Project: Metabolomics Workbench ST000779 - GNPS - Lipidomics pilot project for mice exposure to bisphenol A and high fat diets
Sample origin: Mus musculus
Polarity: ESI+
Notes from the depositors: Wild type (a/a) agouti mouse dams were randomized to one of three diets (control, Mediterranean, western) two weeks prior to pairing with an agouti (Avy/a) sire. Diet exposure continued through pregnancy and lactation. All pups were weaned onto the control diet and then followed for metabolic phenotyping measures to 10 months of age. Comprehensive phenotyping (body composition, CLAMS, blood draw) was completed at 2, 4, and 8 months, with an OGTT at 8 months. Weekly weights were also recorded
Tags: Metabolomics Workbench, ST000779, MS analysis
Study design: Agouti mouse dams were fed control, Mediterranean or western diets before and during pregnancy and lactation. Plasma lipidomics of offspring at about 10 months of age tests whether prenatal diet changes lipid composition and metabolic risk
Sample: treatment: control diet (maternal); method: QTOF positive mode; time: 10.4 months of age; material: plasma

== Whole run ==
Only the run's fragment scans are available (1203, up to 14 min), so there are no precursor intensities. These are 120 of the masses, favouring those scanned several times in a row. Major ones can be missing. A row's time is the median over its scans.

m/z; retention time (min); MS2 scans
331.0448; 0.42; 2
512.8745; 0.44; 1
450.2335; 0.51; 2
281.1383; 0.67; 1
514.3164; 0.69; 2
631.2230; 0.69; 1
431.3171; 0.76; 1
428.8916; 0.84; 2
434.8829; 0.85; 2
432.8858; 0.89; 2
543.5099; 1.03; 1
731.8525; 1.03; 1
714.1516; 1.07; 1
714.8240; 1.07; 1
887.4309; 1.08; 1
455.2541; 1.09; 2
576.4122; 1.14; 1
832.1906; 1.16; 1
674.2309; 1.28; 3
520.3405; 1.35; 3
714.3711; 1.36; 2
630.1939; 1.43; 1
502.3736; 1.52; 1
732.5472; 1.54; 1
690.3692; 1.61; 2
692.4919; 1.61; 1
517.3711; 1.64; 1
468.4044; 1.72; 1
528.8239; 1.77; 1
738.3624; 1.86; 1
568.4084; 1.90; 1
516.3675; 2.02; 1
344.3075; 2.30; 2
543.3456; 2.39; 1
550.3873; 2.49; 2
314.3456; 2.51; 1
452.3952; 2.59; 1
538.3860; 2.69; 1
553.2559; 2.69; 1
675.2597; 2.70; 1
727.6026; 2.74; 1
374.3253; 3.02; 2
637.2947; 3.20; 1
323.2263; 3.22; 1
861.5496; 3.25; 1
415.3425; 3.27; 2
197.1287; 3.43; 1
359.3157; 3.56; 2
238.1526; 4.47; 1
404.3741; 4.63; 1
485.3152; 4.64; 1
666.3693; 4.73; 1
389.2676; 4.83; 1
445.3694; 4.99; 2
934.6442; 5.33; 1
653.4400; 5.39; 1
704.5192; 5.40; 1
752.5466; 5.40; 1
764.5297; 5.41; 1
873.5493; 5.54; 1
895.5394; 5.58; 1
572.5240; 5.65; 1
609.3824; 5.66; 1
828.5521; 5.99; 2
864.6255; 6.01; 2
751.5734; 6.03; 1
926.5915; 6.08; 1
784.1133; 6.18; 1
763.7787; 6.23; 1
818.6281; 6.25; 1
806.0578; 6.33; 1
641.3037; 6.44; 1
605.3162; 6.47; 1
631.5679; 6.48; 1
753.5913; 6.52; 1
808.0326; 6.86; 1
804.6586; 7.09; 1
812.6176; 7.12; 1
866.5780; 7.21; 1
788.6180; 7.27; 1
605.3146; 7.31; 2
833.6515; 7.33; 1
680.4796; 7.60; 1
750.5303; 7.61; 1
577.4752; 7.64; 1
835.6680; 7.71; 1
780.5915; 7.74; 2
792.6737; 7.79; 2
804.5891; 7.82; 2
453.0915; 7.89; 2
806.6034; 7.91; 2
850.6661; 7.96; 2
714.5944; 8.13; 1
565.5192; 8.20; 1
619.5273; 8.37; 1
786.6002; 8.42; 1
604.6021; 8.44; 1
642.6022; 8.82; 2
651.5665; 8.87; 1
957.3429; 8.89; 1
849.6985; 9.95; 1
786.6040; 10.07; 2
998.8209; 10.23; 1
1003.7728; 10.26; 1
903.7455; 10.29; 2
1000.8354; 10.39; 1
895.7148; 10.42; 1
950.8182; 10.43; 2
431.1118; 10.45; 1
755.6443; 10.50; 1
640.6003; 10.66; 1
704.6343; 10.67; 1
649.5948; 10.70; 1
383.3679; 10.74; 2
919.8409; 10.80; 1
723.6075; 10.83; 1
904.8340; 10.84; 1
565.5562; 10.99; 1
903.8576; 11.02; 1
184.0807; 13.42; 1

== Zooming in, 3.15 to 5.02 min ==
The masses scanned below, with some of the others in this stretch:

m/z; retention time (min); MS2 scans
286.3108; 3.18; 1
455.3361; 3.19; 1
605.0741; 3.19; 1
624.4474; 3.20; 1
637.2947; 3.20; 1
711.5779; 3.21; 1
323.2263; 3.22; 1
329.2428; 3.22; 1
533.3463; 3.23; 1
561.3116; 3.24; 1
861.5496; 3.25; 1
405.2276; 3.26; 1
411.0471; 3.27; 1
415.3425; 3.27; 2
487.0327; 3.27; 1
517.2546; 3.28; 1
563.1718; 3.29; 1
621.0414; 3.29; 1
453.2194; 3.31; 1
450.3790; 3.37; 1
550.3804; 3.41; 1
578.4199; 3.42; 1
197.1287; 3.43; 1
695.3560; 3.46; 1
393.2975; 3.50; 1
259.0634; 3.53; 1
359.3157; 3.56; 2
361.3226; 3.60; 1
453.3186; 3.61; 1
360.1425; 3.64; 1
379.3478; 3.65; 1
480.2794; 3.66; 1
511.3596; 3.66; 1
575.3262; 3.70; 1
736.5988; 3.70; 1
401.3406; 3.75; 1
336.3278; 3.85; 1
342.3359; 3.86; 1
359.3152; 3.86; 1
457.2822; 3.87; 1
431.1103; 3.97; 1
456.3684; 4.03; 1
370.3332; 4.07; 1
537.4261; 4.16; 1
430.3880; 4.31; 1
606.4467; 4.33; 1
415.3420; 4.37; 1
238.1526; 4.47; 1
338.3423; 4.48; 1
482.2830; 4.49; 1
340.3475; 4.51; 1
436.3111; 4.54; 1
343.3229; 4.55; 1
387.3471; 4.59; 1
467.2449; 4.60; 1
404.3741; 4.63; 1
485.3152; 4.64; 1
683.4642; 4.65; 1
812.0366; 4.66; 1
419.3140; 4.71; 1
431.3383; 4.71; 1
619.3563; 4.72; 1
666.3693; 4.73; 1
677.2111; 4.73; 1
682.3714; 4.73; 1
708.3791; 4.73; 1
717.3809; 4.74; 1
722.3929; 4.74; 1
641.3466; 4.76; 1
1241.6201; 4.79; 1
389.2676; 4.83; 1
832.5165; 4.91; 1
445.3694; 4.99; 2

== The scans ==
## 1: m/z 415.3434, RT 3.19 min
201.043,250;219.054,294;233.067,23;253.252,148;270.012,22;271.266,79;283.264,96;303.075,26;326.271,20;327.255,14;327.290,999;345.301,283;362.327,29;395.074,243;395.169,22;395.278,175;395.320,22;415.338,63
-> Tentative composition C24H47O5+. This scan alone may not settle the call.
Annotated peaks: 283.264: C18H35O2+; 327.290: C20H39O3+ loss of C4H8O2; 345.301: C20H41O4+ loss of C4H6O; 415.338: C24H47O5+ precursor

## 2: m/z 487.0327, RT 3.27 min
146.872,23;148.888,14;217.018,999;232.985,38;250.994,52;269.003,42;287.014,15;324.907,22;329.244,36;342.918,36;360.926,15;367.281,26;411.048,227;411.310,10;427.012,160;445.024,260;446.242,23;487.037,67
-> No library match. No confident formula. Neutral losses: C2H2O to 445.024, C2H4O2 to 427.012.

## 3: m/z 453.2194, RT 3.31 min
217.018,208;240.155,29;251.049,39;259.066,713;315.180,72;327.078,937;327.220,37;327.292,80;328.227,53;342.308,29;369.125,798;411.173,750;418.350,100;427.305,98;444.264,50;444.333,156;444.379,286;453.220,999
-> Tentatively Tris(4-isopropylphenyl) phosphate, CC(C)c1ccc(OP(=O)(Oc2ccc(C(C)C)cc2)Oc2ccc(C(C)C)cc2)cc1 or a related isomer (C27H33O4P, [M+H]+).
Candidates for C27H33O4P [M+H]+, with the chance of each: Tris(4-isopropylphenyl) phosphate, CC(C)c1ccc(OP(=O)(Oc2ccc(C(C)C)cc2)Oc2ccc(C(C)C)cc2)cc1: 44%; Tris(2-isopropylphenyl) phosphate, CC(C)c1ccccc1OP(=O)(Oc1ccccc1C(C)C)Oc1ccccc1C(C)C: 12%; tris(3-propan-2-ylphenyl) phosphate, CC(C)c1cccc(OP(=O)(Oc2cccc(C(C)C)c2)Oc2cccc(C(C)C)c2)c1: 4%; tris(4-propylphenyl) phosphate, CCCc1ccc(OP(=O)(Oc2ccc(CCC)cc2)Oc2ccc(CCC)cc2)cc1: 3%; tris(2-propylphenyl) phosphate, CCCc1ccccc1OP(=O)(Oc1ccccc1CCC)Oc1ccccc1CCC: 3%; other: 34%
Annotated peaks: 327.078: C18H16O4P+; 369.125: C21H22O4P+ loss of C6H12; 411.173: C24H28O4P+ loss of C3H6; 453.220: C27H34O4P+ precursor

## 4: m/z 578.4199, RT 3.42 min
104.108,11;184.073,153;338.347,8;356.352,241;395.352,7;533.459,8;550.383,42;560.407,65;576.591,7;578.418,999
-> [M+H]+ of LPC 22:1, C30H60NO7P (rule-based lipid annotation).
Annotated peaks: 104.108: C5H14NO+; 184.073: C5H15NO4P+; 356.352: C22H46NO2+; 560.407: C30H59NO6P+ loss of H2O; 578.418: C30H61NO7P+ precursor

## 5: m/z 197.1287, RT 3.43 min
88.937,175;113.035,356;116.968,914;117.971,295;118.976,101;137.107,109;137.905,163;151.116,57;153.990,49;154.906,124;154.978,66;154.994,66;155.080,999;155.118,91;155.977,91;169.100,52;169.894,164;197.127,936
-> Tentative composition C10H17N2O2+. This spectrum alone may not be enough to confirm it.

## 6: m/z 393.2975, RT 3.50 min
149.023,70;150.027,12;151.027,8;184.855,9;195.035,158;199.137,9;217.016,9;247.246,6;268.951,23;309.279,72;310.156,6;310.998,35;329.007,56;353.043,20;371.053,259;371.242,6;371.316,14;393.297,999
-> Tentative composition C22H42NaO4+. Another ion of the same compound would help confirm this.

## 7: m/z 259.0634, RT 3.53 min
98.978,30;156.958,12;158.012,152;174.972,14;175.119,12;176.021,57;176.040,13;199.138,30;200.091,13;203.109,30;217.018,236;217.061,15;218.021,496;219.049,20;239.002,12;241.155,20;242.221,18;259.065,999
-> Likely iron adduct ion: FeC13H17NO+.

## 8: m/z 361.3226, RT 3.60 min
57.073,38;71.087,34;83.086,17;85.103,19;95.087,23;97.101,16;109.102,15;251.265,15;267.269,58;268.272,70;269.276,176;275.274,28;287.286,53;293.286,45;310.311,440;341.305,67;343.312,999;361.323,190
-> Ion formula C21H43O4+; adduct and structure open. What was isolated is the M+2 isotope of that ion.

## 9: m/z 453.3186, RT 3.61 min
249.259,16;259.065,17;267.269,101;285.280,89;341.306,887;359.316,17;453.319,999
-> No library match. Ranked ion formulas (unconfirmed): C24H46NaO6+ 0.24.

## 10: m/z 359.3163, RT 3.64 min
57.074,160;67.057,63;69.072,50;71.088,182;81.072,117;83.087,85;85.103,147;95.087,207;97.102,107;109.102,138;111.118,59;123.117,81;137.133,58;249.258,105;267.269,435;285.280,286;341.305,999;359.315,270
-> Likely the lipid MG 18:0 (C21H42O4, [M+H]+).
Annotated peaks: 109.102: C8H13+; 111.118: C8H15+; 123.117: C9H15+; 137.133: C10H17+; 249.258: C18H33+; 267.269: C18H35O+ loss of C3H8O3; 285.280: C18H37O2+ loss of C3H6O2; 341.305: C21H41O3+ loss of H2O; 359.315: C21H43O4+ precursor

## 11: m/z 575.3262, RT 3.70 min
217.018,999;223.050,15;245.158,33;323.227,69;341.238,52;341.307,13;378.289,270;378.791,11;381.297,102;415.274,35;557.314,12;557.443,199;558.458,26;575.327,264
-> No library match. Ranked ion formulas (unconfirmed): C30H47N4O5S+ 0.08.

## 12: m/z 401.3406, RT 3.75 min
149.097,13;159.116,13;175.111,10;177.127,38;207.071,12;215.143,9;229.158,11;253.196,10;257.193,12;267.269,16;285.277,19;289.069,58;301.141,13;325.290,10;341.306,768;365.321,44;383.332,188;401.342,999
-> Tentative composition C27H45O2+.

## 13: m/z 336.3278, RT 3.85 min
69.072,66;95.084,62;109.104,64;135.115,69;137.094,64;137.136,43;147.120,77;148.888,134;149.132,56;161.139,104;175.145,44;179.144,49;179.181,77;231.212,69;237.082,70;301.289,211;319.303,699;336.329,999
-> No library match. No confident formula. Neutral losses: NH3 to 319.303. Low-mass fragments fit 149.132 C11H17+.

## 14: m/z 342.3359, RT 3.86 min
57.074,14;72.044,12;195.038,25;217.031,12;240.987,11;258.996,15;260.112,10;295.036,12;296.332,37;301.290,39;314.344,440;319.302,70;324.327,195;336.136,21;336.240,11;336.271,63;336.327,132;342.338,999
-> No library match. Ranked ion formulas (unconfirmed): C21H44NO2+ 0.90. Top candidate: [M+H]+ of C21H43NO2. Assuming C21H44NO2+: fragment formulas: 324.327 C21H42NO+, 314.344 C20H44NO+, 296.332 C20H42N+. Neutral losses: H2O to 324.327.

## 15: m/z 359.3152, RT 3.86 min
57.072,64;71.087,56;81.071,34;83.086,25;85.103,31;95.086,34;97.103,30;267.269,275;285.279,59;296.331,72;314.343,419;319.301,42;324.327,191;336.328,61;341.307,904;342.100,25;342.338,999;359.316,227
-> Tentative composition C21H43O4+. Some main peaks are unassigned, so the spectrum may be mixed.

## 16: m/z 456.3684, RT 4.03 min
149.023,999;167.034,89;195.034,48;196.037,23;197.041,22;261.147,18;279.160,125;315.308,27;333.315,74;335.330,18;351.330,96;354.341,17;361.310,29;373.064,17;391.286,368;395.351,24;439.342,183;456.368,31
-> Ion C26H50NO5+, likely [M+NH4]+ of C26H46O5; structure open. This scan alone may not settle the call.
Candidates for C26H46O5 [M+NH4]+, with the chance of each: CCCCCCCCCCCCCCCCCC=C1CC(CO)(COC(C)=O)OC1=O: 37%; other: 63%
Annotated peaks: 149.023: C8H5O3+; 167.034: C8H7O4+; 333.315: C23H41O+; 439.342: C26H47O5+ loss of NH3; 456.368: C26H50NO5+ precursor

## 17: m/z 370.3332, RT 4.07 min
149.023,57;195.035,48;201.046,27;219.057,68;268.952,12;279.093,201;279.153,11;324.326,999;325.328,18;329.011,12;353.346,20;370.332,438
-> Ion formula C22H44NO3+; adduct and structure open.
Annotated peaks: 324.326: C21H42NO+ loss of CH2O2; 370.332: C22H44NO3+ precursor

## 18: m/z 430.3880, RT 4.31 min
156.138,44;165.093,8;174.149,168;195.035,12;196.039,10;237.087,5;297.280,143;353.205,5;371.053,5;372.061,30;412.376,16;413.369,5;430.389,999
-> Ion C25H52NO4+, likely [M+H]+ of C25H51NO4; structure open.
Candidates for C25H51NO4 [M+H]+, with the chance of each: CCCCCCCCCCCCCCCC(=O)OC(C)CN(CC(C)O)CC(C)O (in silico): 17%; other: 83%
Annotated peaks: 156.138: C9H18NO+; 174.149: C9H20NO2+; 297.280: C19H37O2+; 430.389: C25H52NO4+ precursor

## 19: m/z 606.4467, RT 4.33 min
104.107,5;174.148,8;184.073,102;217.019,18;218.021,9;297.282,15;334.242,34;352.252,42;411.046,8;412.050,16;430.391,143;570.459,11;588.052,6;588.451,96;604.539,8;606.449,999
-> [M+H]+ of LPC 24:1, C32H64NO7P (rule-based lipid annotation). The chain is known only by its carbons and double bonds.
Annotated peaks: 174.148: C9H20NO2+; 184.073: C5H15NO4P+; 218.021: C7H9NO5P+; 430.391: C25H52NO4+; 606.449: C32H65NO7P+ precursor

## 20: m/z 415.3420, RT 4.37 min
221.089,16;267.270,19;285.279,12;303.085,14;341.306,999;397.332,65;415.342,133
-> Ion C24H47O5+, likely [M+H]+ of C24H46O5; structure open.
Annotated peaks: 341.306: C21H41O3+ loss of C3H6O2; 397.332: C24H45O4+ loss of H2O; 415.342: C24H47O5+ precursor

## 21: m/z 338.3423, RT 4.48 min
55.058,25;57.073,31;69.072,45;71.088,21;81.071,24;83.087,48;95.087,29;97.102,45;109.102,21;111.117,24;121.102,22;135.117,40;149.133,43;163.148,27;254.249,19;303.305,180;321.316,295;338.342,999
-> Ion formula C22H44NO+; adduct and structure open.
Annotated peaks: 95.087: C7H11+; 97.102: C7H13+; 109.102: C8H13+; 111.117: C8H15+; 121.102: C9H13+; 135.117: C10H15+; 149.133: C11H17+; 163.148: C12H19+; 254.249: C16H32NO+ loss of C6H12; 303.305: C22H39+ loss of H2O + NH3; 321.316: C22H41O+ loss of NH3; 338.342: C22H44NO+ precursor

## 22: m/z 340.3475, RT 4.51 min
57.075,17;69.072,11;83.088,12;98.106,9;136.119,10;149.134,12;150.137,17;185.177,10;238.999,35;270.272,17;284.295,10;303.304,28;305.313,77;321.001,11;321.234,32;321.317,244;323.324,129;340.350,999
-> Tentative composition C22H44NO+. What was isolated is the M+2 isotope of that ion.

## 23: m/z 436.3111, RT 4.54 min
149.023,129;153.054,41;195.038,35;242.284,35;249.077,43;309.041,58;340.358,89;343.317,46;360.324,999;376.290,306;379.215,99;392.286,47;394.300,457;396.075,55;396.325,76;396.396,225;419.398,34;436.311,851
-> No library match. Ranked ion formulas (unconfirmed): C22H46NO5S+ 0.09. Neutral losses: C2H2O to 394.300, C2H4O2 to 376.290.

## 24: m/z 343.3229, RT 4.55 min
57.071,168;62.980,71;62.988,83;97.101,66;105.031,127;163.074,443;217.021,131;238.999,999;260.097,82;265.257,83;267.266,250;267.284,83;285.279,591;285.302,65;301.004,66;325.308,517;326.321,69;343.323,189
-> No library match. No confident formula. Low-mass fragments fit 97.101 C7H13+, 57.071 C4H9+.

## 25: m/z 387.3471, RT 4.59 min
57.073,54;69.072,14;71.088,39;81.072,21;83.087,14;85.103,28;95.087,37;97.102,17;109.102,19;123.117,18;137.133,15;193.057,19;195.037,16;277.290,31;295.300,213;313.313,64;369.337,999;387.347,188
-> Ion formula C23H47O4+; adduct and structure open.
Annotated peaks: 295.300: C20H39O+ loss of C3H8O3; 313.313: C20H41O2+ loss of C3H6O2; 369.337: C23H45O3+ loss of H2O; 387.347: C23H47O4+ precursor

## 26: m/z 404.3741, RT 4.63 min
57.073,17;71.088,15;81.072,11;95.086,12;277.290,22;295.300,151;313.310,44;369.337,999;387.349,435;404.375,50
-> A weak lead: MG 20:0, C23H46O4, [M+NH4]+.
Annotated peaks: 295.300: C20H39O+; 313.310: C20H41O2+ loss of C3H9NO2; 369.337: C23H45O3+ loss of H2O + NH3; 387.349: C23H47O4+ loss of NH3; 404.375: C23H50NO4+ precursor

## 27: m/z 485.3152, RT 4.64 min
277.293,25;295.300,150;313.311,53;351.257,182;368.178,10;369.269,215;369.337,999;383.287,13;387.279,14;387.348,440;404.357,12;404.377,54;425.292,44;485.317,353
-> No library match. Ranked ion formulas (unconfirmed): C23H51O6P2+ 0.34.

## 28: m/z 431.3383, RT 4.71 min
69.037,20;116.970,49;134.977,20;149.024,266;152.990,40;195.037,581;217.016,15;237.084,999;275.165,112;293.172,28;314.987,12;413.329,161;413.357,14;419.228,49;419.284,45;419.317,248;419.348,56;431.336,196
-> Tentative composition C24H47O6+. Some main peaks are unassigned, so the spectrum may be mixed.

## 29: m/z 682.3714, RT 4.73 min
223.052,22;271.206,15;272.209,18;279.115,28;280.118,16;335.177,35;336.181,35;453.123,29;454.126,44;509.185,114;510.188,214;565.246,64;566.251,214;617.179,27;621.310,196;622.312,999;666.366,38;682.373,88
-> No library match. Ranked ion formulas (unconfirmed): C35H57NO10P+ 0.09.

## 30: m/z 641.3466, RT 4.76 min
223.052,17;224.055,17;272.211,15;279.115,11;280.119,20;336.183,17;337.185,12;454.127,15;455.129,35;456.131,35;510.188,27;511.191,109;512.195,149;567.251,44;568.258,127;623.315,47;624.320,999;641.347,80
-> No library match. No confident formula. Neutral losses: NH3 to 624.320.

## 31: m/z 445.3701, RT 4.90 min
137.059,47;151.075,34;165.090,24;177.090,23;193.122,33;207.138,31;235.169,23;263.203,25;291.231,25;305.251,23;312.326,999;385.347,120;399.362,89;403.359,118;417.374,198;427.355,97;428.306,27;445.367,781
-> Ion formula C29H49O3+; adduct and structure open. This scan alone may not settle the call.

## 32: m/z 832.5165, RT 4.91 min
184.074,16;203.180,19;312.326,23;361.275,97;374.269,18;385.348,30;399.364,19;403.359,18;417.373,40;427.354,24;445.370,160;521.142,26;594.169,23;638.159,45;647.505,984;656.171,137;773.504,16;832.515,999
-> Level 3: PS 40:8 | C46H74NO10P | [M+H]+. Only the total of carbons and double bonds is known.
Annotated peaks: 361.275: C23H37O3+; 417.373: C28H49O2+; 445.370: C29H49O3+; 832.515: C46H75NO10P+ precursor

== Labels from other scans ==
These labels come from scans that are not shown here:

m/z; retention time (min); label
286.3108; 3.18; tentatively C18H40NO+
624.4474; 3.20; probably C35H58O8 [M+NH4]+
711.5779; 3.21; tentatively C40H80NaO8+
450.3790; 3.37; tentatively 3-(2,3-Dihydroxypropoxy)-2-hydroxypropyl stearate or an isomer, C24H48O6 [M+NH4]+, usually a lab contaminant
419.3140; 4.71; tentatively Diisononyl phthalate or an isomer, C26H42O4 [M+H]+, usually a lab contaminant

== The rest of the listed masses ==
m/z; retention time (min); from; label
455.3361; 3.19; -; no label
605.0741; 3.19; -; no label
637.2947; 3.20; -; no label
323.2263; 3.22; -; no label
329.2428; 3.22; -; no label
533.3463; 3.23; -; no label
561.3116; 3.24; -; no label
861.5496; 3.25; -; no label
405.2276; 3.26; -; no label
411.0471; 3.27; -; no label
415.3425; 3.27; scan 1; tentatively C24H47O5+
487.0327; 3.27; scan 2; no label
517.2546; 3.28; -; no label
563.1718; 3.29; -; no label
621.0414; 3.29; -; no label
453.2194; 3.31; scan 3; tentatively Tris(4-isopropylphenyl) phosphate or an isomer, C27H33O4P [M+H]+, usually a lab contaminant
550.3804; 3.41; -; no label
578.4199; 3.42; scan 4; LPC 22:1, C30H60NO7P [M+H]+
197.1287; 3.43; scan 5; tentatively C10H17N2O2+
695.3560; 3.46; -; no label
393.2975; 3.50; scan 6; tentatively C22H42NaO4+
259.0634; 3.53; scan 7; probably an iron adduct ion
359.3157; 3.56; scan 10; likely MG 18:0, C21H42O4 [M+H]+
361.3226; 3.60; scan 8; perhaps an isotope peak of C21H43O4+
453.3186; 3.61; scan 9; no label
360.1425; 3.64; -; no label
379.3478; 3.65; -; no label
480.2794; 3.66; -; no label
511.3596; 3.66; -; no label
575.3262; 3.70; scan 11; no label
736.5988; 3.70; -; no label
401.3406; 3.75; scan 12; tentatively C27H45O2+
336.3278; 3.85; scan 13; no label
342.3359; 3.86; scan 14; no label
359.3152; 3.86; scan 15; tentatively C21H43O4+ (the spectrum may be mixed)
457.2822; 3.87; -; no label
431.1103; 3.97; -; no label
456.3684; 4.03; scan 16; probably C26H46O5 [M+NH4]+
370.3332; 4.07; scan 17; C22H44NO3+
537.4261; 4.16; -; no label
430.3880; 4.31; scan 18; probably C25H51NO4 [M+H]+
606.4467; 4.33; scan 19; LPC 24:1, C32H64NO7P [M+H]+
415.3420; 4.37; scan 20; probably C24H46O5 [M+H]+
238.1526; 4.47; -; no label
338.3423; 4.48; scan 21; C22H44NO+
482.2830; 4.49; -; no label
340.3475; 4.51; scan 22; perhaps an isotope peak of C22H44NO+
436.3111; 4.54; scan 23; no label
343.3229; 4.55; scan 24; no label
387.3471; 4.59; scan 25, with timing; probably [M+H]+ of the molecule that gives 404.3741 (tentatively MG 20:0)
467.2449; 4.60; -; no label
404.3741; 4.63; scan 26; tentatively MG 20:0, C23H46O4 [M+NH4]+
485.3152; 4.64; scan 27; no label
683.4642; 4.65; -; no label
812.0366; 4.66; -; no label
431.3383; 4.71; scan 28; tentatively C24H47O6+ (the spectrum may be mixed)
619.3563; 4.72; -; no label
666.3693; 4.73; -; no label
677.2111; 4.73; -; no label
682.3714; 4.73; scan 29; no label
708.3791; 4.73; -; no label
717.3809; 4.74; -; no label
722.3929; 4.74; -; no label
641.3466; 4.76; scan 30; no label
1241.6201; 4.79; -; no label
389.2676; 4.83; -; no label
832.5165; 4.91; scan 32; PS 40:8, C46H74NO10P [M+H]+
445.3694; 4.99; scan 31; probably C29H49O3+

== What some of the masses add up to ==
- At 4.63 min, 2 masses probably come from one molecule, tentatively MG 20:0 (C23H46O4): 404.3741 [M+NH4]+ and 387.3471 [M+H]+.